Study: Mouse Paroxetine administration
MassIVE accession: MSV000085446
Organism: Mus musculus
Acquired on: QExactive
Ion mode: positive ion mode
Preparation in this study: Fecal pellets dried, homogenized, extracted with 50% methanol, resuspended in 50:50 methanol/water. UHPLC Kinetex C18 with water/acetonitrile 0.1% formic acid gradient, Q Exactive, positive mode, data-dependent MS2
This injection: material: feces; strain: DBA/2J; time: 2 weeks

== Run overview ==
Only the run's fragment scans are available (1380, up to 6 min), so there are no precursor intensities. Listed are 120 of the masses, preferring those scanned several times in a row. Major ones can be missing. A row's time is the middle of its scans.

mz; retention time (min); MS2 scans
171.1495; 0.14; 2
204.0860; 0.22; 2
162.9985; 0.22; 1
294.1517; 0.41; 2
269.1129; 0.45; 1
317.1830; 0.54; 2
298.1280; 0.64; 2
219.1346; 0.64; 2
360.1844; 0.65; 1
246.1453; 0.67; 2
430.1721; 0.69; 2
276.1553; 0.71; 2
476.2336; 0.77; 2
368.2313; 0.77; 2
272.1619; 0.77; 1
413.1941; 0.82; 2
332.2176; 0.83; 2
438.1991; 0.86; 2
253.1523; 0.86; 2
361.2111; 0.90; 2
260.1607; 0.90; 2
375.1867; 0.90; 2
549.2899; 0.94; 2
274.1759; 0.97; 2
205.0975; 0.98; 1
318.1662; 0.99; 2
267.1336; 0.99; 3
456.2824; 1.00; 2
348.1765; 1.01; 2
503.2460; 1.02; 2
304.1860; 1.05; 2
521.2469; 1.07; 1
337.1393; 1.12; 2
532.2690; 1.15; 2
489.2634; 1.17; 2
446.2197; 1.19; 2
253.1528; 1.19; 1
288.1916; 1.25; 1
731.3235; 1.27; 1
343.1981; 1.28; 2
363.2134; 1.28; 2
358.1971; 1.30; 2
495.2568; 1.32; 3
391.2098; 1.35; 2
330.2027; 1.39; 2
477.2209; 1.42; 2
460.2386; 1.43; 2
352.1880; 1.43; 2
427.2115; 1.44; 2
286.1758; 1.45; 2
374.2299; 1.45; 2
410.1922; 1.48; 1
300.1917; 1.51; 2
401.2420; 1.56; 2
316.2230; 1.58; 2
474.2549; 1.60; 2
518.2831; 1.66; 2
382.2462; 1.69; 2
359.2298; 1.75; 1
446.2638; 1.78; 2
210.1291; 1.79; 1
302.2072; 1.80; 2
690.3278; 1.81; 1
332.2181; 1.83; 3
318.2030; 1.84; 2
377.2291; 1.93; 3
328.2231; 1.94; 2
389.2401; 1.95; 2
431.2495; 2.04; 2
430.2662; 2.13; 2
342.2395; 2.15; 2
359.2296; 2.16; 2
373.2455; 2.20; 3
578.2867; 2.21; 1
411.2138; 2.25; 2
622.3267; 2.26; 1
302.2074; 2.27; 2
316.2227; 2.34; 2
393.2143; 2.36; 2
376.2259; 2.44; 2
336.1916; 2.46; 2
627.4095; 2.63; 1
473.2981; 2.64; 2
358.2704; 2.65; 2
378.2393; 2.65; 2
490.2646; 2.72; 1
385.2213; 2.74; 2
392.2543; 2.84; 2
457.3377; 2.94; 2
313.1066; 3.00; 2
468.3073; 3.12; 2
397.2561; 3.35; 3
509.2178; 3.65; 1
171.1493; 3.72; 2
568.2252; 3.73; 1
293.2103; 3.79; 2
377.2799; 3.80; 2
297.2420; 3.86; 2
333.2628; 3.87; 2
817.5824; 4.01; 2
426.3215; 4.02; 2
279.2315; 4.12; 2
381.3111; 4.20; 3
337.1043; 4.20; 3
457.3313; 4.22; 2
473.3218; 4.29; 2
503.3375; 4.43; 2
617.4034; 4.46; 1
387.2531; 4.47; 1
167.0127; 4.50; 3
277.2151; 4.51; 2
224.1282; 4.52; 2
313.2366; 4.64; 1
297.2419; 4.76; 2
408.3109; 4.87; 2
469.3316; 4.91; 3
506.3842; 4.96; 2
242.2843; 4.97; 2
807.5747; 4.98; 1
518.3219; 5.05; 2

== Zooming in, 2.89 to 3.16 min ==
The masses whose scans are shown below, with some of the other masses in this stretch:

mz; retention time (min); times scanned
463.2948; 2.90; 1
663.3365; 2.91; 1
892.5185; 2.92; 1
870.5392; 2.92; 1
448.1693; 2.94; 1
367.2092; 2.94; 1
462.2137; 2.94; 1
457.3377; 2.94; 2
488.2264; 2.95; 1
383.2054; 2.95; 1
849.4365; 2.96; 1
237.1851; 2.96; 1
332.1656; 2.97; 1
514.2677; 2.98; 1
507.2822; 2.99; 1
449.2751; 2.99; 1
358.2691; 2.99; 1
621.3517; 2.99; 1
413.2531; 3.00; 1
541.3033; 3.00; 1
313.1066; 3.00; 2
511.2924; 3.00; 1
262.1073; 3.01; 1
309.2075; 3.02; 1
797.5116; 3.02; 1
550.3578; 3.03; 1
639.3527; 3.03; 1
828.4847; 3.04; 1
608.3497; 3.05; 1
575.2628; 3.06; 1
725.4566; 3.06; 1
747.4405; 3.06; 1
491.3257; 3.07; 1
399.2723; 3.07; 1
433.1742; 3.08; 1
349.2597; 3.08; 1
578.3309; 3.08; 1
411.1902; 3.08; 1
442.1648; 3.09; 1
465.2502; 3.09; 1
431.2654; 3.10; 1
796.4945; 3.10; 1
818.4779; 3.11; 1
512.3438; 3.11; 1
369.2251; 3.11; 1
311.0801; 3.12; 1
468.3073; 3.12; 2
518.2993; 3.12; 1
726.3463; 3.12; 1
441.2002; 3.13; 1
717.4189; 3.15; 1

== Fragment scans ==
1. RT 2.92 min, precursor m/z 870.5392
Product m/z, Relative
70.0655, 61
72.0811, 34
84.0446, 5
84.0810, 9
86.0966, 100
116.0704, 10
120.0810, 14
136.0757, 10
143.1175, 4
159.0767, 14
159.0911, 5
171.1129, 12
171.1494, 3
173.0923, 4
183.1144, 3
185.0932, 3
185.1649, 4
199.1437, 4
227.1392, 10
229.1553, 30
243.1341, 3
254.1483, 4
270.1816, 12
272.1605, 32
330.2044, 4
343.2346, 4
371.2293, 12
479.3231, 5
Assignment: Low-mass fragments fit 116.0704 C5H10NO2+, 86.0966 C5H12N+, 84.0810 C5H10N+, 72.0811 C4H10N+, 70.0655 C4H8N+.

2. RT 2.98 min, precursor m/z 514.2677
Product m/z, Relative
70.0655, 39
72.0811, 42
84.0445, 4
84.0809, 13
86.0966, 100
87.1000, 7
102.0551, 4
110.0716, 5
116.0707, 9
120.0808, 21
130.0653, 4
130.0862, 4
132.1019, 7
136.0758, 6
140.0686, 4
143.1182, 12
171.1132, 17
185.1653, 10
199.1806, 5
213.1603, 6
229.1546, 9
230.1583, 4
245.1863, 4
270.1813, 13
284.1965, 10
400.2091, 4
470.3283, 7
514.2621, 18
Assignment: Tentative composition C26H36N5O6+. This ion alone may not settle the call.
Annotated peaks: 70.0655 C4H8N+ | 72.0811 C4H10N+ | 84.0445 C4H6NO+ | 84.0809 C5H10N+ | 86.0966 C5H12N+ | 110.0716 C5H8N3+ | 116.0707 C5H10NO2+ | 130.0653 C9H8N+ | 132.1019 C6H14NO2+ | 136.0758 C8H10NO+ | 143.1182 C7H15N2O+ | 171.1132 C8H15N2O2+ | 185.1653 C10H21N2O+ | 199.1806 C11H23N2O+ | 213.1603 C11H21N2O2+ | 229.1546 C11H21N2O3+ | 245.1863 C12H25N2O3+ | 270.1813 C13H24N3O3+ | 284.1965 C14H26N3O3+ | 514.2621 precursor

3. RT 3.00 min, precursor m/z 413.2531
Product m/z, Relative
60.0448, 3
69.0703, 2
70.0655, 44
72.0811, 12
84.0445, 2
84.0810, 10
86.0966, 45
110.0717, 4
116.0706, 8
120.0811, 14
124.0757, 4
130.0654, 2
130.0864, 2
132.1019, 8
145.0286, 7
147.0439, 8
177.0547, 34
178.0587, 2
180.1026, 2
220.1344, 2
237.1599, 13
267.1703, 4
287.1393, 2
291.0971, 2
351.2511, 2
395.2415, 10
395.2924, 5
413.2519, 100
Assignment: Precursor loses H2O to 395.2415. Low-mass fragments fit 130.0654 C9H8N+, 116.0706 C5H10NO2+, 86.0966 C5H12N+, 84.0810 C5H10N+, 72.0811 C4H10N+, 70.0655 C4H8N+, 69.0703 C5H9+, 60.0448 C2H6NO+.

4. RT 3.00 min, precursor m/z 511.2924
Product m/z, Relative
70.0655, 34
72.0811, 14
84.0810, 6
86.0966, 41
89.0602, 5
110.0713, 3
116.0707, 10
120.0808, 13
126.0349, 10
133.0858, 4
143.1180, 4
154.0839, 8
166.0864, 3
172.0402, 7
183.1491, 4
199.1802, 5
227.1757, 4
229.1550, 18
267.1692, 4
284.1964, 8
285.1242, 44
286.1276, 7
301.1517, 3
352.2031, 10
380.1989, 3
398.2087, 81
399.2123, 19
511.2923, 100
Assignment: Tentative composition C26H40N4NaO5+. This ion alone may not settle the call.
Annotated peaks: 70.0655 C4H8N+ | 72.0811 C4H10N+ | 84.0810 C5H10N+ | 86.0966 C5H12N+ | 116.0707 C5H10NO2+ | 143.1180 C7H15N2O+ | 154.0839 C6H13NNaO2+ | 166.0864 C9H12NO2+ | 172.0402 C10H6NO2+ | 183.1491 C10H19N2O+ | 199.1802 C11H23N2O+ | 227.1757 C12H23N2O2+ | 285.1242 C16H17N2O3+ | 511.2923 precursor

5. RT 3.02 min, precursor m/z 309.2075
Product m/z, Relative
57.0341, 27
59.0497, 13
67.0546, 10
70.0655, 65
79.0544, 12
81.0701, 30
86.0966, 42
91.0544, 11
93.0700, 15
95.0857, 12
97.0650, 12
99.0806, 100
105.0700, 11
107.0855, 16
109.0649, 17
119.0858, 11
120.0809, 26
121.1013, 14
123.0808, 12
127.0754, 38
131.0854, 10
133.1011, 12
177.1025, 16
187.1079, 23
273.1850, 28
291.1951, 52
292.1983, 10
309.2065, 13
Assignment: Low-mass fragments fit 133.1011 C10H13+, 131.0854 C10H11+, 121.1013 C9H13+, 119.0858 C9H11+, 107.0855 C8H11+, 105.0700 C8H9+, 95.0857 C7H11+, 93.0700 C7H9+, 91.0544 C7H7+, 86.0966 C5H12N+, 81.0701 C6H9+, 79.0544 C6H7+, 70.0655 C4H8N+, 67.0546 C5H7+, 59.0497 C3H7O+, 57.0341 C3H5O+.

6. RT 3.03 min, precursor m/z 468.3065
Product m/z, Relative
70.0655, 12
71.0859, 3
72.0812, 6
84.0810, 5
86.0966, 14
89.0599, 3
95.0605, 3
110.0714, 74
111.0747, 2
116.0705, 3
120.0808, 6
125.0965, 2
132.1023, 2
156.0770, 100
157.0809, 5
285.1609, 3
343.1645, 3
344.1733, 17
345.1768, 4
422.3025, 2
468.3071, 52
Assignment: Likely formula C24H41N3O6 ([M+H]+, ion C24H42N3O6+). This scan alone may not settle the call.
Annotated peaks: 70.0655 C4H8N+ | 72.0812 C4H10N+ | 84.0810 C5H10N+ | 86.0966 C5H12N+ | 110.0714 C5H8N3+ | 156.0770 C6H10N3O2+ | 468.3071 precursor

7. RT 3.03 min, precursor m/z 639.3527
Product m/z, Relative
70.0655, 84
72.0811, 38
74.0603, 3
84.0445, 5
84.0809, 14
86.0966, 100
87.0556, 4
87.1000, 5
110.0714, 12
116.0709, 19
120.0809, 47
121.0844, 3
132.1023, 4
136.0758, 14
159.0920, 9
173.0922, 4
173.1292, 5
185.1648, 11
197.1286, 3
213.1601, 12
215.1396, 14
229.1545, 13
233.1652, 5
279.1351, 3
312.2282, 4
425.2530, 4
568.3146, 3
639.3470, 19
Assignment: Likely formula C31H48N6O7 ([M+Na]+, ion C31H48N6NaO7+). This ion alone may not settle the call.
Annotated peaks: 70.0655 C4H8N+ | 72.0811 C4H10N+ | 84.0445 C4H6NO+ | 84.0809 C5H10N+ | 86.0966 C5H12N+ | 110.0714 C5H8N3+ | 116.0709 C5H10NO2+ | 132.1023 C6H14NO2+ | 136.0758 C8H10NO+ | 159.0920 C10H11N2+ | 185.1648 C10H21N2O+ | 213.1601 C11H21N2O2+ | 229.1545 C11H21N2O3+ | 233.1652 C14H21N2O+ | 639.3470 precursor

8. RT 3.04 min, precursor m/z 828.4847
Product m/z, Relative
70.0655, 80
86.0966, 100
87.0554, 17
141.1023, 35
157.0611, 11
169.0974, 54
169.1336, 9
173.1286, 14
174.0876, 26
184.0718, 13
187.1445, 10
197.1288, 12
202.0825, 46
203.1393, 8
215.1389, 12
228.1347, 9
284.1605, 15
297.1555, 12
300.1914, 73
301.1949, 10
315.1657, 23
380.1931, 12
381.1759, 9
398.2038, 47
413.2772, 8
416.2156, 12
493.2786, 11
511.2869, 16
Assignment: Low-mass fragments fit 87.0554 C3H7N2O+, 86.0966 C5H12N+, 70.0655 C4H8N+.

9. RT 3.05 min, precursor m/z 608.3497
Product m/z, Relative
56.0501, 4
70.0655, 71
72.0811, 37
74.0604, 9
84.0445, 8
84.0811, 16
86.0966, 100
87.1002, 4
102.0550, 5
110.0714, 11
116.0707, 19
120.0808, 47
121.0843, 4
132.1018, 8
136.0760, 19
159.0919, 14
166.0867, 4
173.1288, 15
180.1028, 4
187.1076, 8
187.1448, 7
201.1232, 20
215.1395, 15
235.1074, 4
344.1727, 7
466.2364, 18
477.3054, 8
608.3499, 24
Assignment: Likely formula C28H51N5O6S ([M+Na]+, ion C28H51N5NaO6S+). This ion alone may not settle the call.
Annotated peaks: 70.0655 C4H8N+ | 72.0811 C4H10N+ | 74.0604 C3H8NO+ | 84.0445 C4H6NO+ | 84.0811 C5H10N+ | 86.0966 C5H12N+ | 102.0550 C4H8NO2+ | 110.0714 C5H8N3+ | 116.0707 C5H10NO2+ | 132.1018 C6H14NO2+ | 136.0760 C8H10NO+ | 159.0919 C10H11N2+ | 166.0867 C9H12NO2+ | 173.1288 C8H17N2O2+ | 187.1076 C8H15N2O3+ | 201.1232 C9H17N2O3+ | 344.1727 C12H27N5NaO3S+ | 608.3499 precursor

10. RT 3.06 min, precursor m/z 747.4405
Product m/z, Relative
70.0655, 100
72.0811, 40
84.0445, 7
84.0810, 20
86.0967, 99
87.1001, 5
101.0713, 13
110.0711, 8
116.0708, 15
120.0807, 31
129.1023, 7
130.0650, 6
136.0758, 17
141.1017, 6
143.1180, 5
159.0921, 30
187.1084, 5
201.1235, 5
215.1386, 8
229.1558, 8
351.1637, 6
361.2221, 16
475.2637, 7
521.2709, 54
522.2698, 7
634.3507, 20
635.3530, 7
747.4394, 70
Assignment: Likely formula C34H60N8O9 ([M+Na]+, ion C34H60N8NaO9+). This ion alone may not settle the call.
Annotated peaks: 70.0655 C4H8N+ | 72.0811 C4H10N+ | 84.0445 C4H6NO+ | 84.0810 C5H10N+ | 86.0967 C5H12N+ | 101.0713 C4H9N2O+ | 110.0711 C5H8N3+ | 116.0708 C5H10NO2+ | 129.1023 C6H13N2O+ | 130.0650 C9H8N+ | 136.0758 C8H10NO+ | 141.1017 C7H13N2O+ | 143.1180 C7H15N2O+ | 159.0921 C10H11N2+ | 201.1235 C9H17N2O3+ | 215.1386 C10H19N2O3+ | 634.3507 C28H49N7NaO8+ | 747.4394 precursor

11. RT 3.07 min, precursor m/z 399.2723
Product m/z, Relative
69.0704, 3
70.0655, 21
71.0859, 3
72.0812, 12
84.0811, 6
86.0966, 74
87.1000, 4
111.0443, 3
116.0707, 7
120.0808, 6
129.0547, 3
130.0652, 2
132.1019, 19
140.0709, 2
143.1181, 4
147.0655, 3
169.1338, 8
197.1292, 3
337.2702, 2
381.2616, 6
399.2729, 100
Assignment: Low-mass fragments fit 116.0707 C5H10NO2+, 86.0966 C5H12N+, 84.0811 C5H10N+, 72.0812 C4H10N+, 70.0655 C4H8N+.

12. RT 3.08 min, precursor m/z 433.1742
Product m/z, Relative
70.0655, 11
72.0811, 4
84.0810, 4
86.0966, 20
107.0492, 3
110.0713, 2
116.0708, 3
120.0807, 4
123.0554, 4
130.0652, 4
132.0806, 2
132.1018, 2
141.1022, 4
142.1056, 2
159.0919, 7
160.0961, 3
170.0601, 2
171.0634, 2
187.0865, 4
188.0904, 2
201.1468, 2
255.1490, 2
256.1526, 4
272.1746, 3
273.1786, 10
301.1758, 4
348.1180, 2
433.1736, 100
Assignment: Tentatively COc1cc(C=CC(=O)NCCCCNC(=O)C=Cc2ccc(O)cc2)ccc1O (C23H26N2O5, [M+Na]+). This ion alone may not settle the call.
Annotated peaks: 70.0655 C4H8N+ | 72.0811 C4H10N+ | 84.0810 C5H10N+ | 86.0966 C5H12N+ | 107.0492 C7H7O+ | 116.0708 C5H10NO2+ | 123.0554 C6H7N2O+ | 130.0652 C9H8N+ | 132.0806 C9H10N+ | 132.1018 C6H14NO2+ | 141.1022 C7H13N2O+ | 159.0919 C10H11N2+ | 170.0601 C11H8NO+ | 171.0634 C6H12NaO4+ | 187.0865 C11H11N2O+ | 188.0904 C6H15NNaO4+ | 255.1490 C16H19N2O+ | 433.1736 precursor

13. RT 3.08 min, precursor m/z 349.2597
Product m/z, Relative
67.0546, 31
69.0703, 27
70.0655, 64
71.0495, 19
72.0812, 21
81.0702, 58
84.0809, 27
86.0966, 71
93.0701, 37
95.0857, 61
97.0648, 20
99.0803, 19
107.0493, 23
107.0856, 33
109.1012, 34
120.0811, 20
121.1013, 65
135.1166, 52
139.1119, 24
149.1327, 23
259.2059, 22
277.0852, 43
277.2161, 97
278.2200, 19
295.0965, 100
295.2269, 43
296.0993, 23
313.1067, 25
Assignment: Precursor loses 3 H2O to 295.2269. Low-mass fragments fit 149.1327 C11H17+, 135.1166 C10H15+, 121.1013 C9H13+, 109.1012 C8H13+, 107.0856 C8H11+, 95.0857 C7H11+, 93.0701 C7H9+, 86.0966 C5H12N+, 84.0809 C5H10N+, 81.0702 C6H9+, 72.0812 C4H10N+, 70.0655 C4H8N+, 69.0703 C5H9+, 67.0546 C5H7+.

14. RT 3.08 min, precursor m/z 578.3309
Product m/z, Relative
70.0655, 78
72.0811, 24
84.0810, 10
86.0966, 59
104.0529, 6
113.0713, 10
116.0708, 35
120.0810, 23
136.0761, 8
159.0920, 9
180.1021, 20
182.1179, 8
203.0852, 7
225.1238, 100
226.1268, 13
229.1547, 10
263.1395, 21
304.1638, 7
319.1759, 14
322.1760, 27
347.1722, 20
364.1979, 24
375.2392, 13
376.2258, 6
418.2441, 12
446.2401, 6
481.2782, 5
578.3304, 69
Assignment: Low-mass fragments fit 159.0920 C10H11N2+, 116.0708 C5H10NO2+, 113.0713 C5H9N2O+, 86.0966 C5H12N+, 84.0810 C5H10N+, 72.0811 C4H10N+, 70.0655 C4H8N+.

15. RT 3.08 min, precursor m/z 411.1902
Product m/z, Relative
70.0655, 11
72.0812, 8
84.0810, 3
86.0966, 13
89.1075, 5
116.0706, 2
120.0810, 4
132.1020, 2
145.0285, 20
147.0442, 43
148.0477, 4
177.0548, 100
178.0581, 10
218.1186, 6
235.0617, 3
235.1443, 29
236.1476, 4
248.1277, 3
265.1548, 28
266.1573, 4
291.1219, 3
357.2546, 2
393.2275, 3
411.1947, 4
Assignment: Appears at about the same time as scan 12, and the two masses fit one molecule, C23H26N2O5, as [M+Na]+ there and [M+H]+ here. Likely COc1cc(C=CC(=O)NCCCCNC(=O)C=Cc2ccc(O)cc2)ccc1O (C23H26N2O5, [M+H]+).
Annotated peaks: 70.0655 C4H8N+ | 72.0812 C4H10N+ | 86.0966 C5H12N+ | 89.1075 C4H13N2+ | 145.0285 C9H5O2+ | 147.0442 C9H7O2+ coumaroyl acylium | 177.0548 C10H9O3+ feruloyl acylium | 218.1186 C13H16NO2+ (piece *CCCCNC(=O)C=Cc1ccc(O)cc1) | 235.1443 C13H19N2O2+ (piece *NCCCCNC(=O)C=Cc1ccc(O)cc1) | 265.1548 C14H21N2O3+ | 411.1947 precursor
Structure candidates for C23H26N2O5 [M+H]+, most likely first: COc1cc(C=CC(=O)NCCCCNC(=O)C=Cc2ccc(O)cc2)ccc1O 0.70 | Coumaroyl feruloylputrescine, COc1cc(C=CC(=O)N(CCCCN)C(=O)C=Cc2ccc(O)cc2)ccc1O 0.04 | not listed 0.26

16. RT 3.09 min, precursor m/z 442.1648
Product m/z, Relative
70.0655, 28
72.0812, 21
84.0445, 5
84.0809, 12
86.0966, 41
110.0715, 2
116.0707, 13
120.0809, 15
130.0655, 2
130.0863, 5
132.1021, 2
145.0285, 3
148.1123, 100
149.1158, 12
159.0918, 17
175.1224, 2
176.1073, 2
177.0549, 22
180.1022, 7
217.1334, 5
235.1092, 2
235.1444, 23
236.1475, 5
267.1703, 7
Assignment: Candidate ion formulas, none certain: C19H28N3O7S+, score 0.26. Low-mass fragments fit 159.0918 C10H11N2+, 148.1123 C10H14N+, 116.0707 C5H10NO2+, 86.0966 C5H12N+, 84.0809 C5H10N+, 84.0445 C4H6NO+, 72.0812 C4H10N+, 70.0655 C4H8N+.

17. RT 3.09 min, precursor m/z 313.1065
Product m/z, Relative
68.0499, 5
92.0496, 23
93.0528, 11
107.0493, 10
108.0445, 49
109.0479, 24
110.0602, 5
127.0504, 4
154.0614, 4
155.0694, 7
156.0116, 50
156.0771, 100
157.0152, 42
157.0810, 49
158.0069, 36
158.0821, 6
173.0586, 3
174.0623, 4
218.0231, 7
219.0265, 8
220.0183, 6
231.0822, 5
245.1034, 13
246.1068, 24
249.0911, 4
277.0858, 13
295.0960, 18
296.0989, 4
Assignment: The ion is C18H17O5+. This scan alone may not settle the call.

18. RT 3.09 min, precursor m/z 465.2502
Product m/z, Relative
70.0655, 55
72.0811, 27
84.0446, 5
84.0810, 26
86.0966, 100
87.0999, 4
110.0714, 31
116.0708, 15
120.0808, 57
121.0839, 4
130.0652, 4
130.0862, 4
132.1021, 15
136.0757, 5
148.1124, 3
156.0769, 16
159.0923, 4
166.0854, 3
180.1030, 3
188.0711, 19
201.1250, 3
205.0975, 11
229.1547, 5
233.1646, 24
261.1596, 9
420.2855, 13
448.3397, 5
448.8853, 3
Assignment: Likely formula C26H32N4O4 ([M+H]+, ion C26H33N4O4+). This scan alone may not settle the call.
Annotated peaks: 70.0655 C4H8N+ | 72.0811 C4H10N+ | 84.0446 C4H6NO+ | 84.0810 C5H10N+ | 86.0966 C5H12N+ | 110.0714 C5H8N3+ | 116.0708 C5H10NO2+ | 130.0862 C6H12NO2+ | 132.1021 C6H14NO2+ | 136.0757 C8H10NO+ | 156.0769 C6H10N3O2+ | 159.0923 C10H11N2+ | 188.0711 C11H10NO2+ | 205.0975 C11H13N2O2+ | 229.1547 C11H21N2O3+ | 233.1646 C14H21N2O+ | 261.1596 C15H21N2O2+

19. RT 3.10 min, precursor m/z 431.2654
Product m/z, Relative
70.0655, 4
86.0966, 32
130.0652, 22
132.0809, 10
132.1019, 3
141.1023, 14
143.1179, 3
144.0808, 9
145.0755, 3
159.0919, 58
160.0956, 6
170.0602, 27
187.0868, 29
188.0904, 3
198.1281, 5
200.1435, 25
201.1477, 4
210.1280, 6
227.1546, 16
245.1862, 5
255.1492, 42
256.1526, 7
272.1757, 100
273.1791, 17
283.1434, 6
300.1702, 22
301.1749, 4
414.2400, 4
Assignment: Tentatively CCC(C)C(NC(=O)C(N)Cc1c[nH]c2ccccc12)C(=O)NC(CC(C)C)C(=O)O or a related isomer (C23H34N4O4, [M+H]+).
Annotated peaks: 70.0655 C4H8N+ | 86.0966 C5H12N+ | 130.0652 C9H8N+ | 132.0809 C9H10N+ | 141.1023 C7H13N2O+ | 144.0808 C10H10N+ | 159.0919 C10H11N2+ | 170.0602 C11H8NO+ | 187.0868 C11H11N2O+ | 198.1281 C14H16N+ | 200.1435 C14H18N+ | 210.1280 C15H16N+ | 227.1546 C15H19N2+ | 245.1862 C12H25N2O3+ | 255.1492 C16H19N2O+ | 272.1757 C16H22N3O+ | 283.1434 C17H19N2O2+ | 300.1702 C17H22N3O2+ | 414.2400 C23H32N3O4+ loss of NH3
Structure candidates for C23H34N4O4 [M+H]+, most likely first: CCC(C)C(NC(=O)C(N)Cc1c[nH]c2ccccc12)C(=O)NC(CC(C)C)C(=O)O 0.13 | CCC(C)C(NC(=O)C(CC(C)C)NC(=O)C(N)Cc1c[nH]c2ccccc12)C(=O)O 0.11 | CCC(C)C(NC(=O)C(NC(=O)C(N)Cc1c[nH]c2ccccc12)C(C)CC)C(=O)O 0.09 | CC(C)CC(NC(=O)C(CC(C)C)NC(=O)C(N)Cc1c[nH]c2ccccc12)C(=O)O 0.09 | not listed 0.58

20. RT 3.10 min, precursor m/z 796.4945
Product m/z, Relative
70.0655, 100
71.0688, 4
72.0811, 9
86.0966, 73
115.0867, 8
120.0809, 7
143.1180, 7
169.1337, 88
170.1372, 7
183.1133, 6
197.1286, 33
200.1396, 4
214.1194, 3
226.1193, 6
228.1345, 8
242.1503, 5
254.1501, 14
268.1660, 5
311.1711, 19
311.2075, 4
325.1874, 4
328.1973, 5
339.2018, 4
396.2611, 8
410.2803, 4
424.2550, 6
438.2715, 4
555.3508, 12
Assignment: Low-mass fragments fit 115.0867 C5H11N2O+, 86.0966 C5H12N+, 72.0811 C4H10N+, 70.0655 C4H8N+.

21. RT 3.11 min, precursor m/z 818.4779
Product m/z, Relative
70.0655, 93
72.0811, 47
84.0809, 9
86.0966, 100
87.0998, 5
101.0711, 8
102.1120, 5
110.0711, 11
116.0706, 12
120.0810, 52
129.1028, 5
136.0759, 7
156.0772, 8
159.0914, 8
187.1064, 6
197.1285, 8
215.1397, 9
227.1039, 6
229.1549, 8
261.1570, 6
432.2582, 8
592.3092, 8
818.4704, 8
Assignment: Low-mass fragments fit 159.0914 C10H11N2+, 129.1028 C6H13N2O+, 116.0706 C5H10NO2+, 101.0711 C4H9N2O+, 86.0966 C5H12N+, 84.0809 C5H10N+, 72.0811 C4H10N+, 70.0655 C4H8N+.

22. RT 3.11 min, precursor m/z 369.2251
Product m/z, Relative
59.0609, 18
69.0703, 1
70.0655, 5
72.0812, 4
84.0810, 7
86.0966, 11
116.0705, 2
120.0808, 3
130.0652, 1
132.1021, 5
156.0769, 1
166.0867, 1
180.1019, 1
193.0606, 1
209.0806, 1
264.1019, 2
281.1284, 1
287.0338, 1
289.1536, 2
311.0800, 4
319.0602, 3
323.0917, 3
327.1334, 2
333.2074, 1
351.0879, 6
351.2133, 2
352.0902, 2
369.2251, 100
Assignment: Candidate ion formulas, none certain: C16H29N6O4+, score 0.43. Precursor loses H2O to 351.2133. Low-mass fragments fit 116.0705 C5H10NO2+, 86.0966 C5H12N+, 84.0810 C5H10N+, 72.0812 C4H10N+, 70.0655 C4H8N+, 69.0703 C5H9+, 59.0609 C2H7N2+.

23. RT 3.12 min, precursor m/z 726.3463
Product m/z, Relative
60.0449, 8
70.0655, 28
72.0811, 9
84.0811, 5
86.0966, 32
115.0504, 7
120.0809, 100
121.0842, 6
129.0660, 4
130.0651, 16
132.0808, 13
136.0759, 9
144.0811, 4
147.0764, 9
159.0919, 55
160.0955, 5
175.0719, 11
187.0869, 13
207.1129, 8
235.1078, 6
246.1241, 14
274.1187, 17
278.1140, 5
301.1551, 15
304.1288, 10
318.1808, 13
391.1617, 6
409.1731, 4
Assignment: Low-mass fragments fit 159.0919 C10H11N2+, 147.0764 C5H11N2O3+, 132.0808 C9H10N+, 130.0651 C9H8N+, 86.0966 C5H12N+, 84.0811 C5H10N+, 72.0811 C4H10N+, 70.0655 C4H8N+, 60.0449 C2H6NO+.

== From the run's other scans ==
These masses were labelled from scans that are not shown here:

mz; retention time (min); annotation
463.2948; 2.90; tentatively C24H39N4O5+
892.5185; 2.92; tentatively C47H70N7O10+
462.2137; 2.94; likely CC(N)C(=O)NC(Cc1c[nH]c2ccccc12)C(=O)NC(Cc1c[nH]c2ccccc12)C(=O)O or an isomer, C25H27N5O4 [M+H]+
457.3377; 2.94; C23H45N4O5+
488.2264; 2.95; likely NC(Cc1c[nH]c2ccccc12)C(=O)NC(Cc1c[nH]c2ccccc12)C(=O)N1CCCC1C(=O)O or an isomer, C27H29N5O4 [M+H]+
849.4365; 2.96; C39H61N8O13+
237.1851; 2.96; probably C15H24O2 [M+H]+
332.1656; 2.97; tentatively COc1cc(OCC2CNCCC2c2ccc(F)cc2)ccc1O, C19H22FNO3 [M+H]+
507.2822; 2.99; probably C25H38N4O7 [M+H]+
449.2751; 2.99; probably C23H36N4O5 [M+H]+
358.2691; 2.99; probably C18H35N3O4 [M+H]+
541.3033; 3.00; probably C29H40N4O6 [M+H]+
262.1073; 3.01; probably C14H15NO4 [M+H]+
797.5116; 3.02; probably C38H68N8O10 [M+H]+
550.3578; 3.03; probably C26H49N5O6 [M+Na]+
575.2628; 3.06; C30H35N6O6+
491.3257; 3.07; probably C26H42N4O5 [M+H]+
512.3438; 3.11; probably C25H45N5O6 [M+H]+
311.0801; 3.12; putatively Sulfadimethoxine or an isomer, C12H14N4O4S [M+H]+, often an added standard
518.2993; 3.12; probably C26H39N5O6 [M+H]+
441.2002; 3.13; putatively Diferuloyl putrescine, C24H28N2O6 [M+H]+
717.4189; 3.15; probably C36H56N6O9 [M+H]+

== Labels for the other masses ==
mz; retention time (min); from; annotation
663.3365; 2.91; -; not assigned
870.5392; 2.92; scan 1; not assigned
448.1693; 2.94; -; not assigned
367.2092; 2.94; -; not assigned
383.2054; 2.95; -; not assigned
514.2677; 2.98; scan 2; tentatively C26H36N5O6+
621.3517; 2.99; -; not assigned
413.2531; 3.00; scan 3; not assigned
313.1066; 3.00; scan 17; probably C18H17O5+
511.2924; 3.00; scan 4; tentatively C26H40N4NaO5+
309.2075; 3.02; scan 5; not assigned
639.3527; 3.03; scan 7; probably C31H48N6O7 [M+Na]+
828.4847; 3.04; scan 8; not assigned
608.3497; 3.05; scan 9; probably C28H51N5O6S [M+Na]+
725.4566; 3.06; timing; probably [M+H]+ of the molecule that gives 747.4405 (C34H60N8O9)
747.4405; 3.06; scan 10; probably C34H60N8O9 [M+Na]+
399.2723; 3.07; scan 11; not assigned
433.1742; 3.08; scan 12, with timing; probably [M+Na]+ of the molecule that gives 411.1902 (C23H26N2O5)
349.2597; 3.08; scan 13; not assigned
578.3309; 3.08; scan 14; not assigned
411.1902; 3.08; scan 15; likely COc1cc(C=CC(=O)NCCCCNC(=O)C=Cc2ccc(O)cc2)ccc1O, C23H26N2O5 [M+H]+
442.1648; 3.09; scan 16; not assigned
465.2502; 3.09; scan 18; probably C26H32N4O4 [M+H]+
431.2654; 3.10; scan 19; tentatively CCC(C)C(NC(=O)C(N)Cc1c[nH]c2ccccc12)C(=O)NC(CC(C)C)C(=O)O or an isomer, C23H34N4O4 [M+H]+
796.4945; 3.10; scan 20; not assigned
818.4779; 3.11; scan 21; not assigned
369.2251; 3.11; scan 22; not assigned
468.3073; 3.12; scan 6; probably C24H41N3O6 [M+H]+
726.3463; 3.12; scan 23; not assigned

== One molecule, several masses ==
- At 3.06 min, 2 masses probably come from one molecule, C34H60N8O9: 747.4405 [M+Na]+ and 725.4566 [M+H]+.
- At 3.08 min, 2 masses probably come from one molecule, likely COc1cc(C=CC(=O)NCCCCNC(=O)C=Cc2ccc(O)cc2)ccc1O (C23H26N2O5): 411.1902 [M+H]+ and 433.1742 [M+Na]+.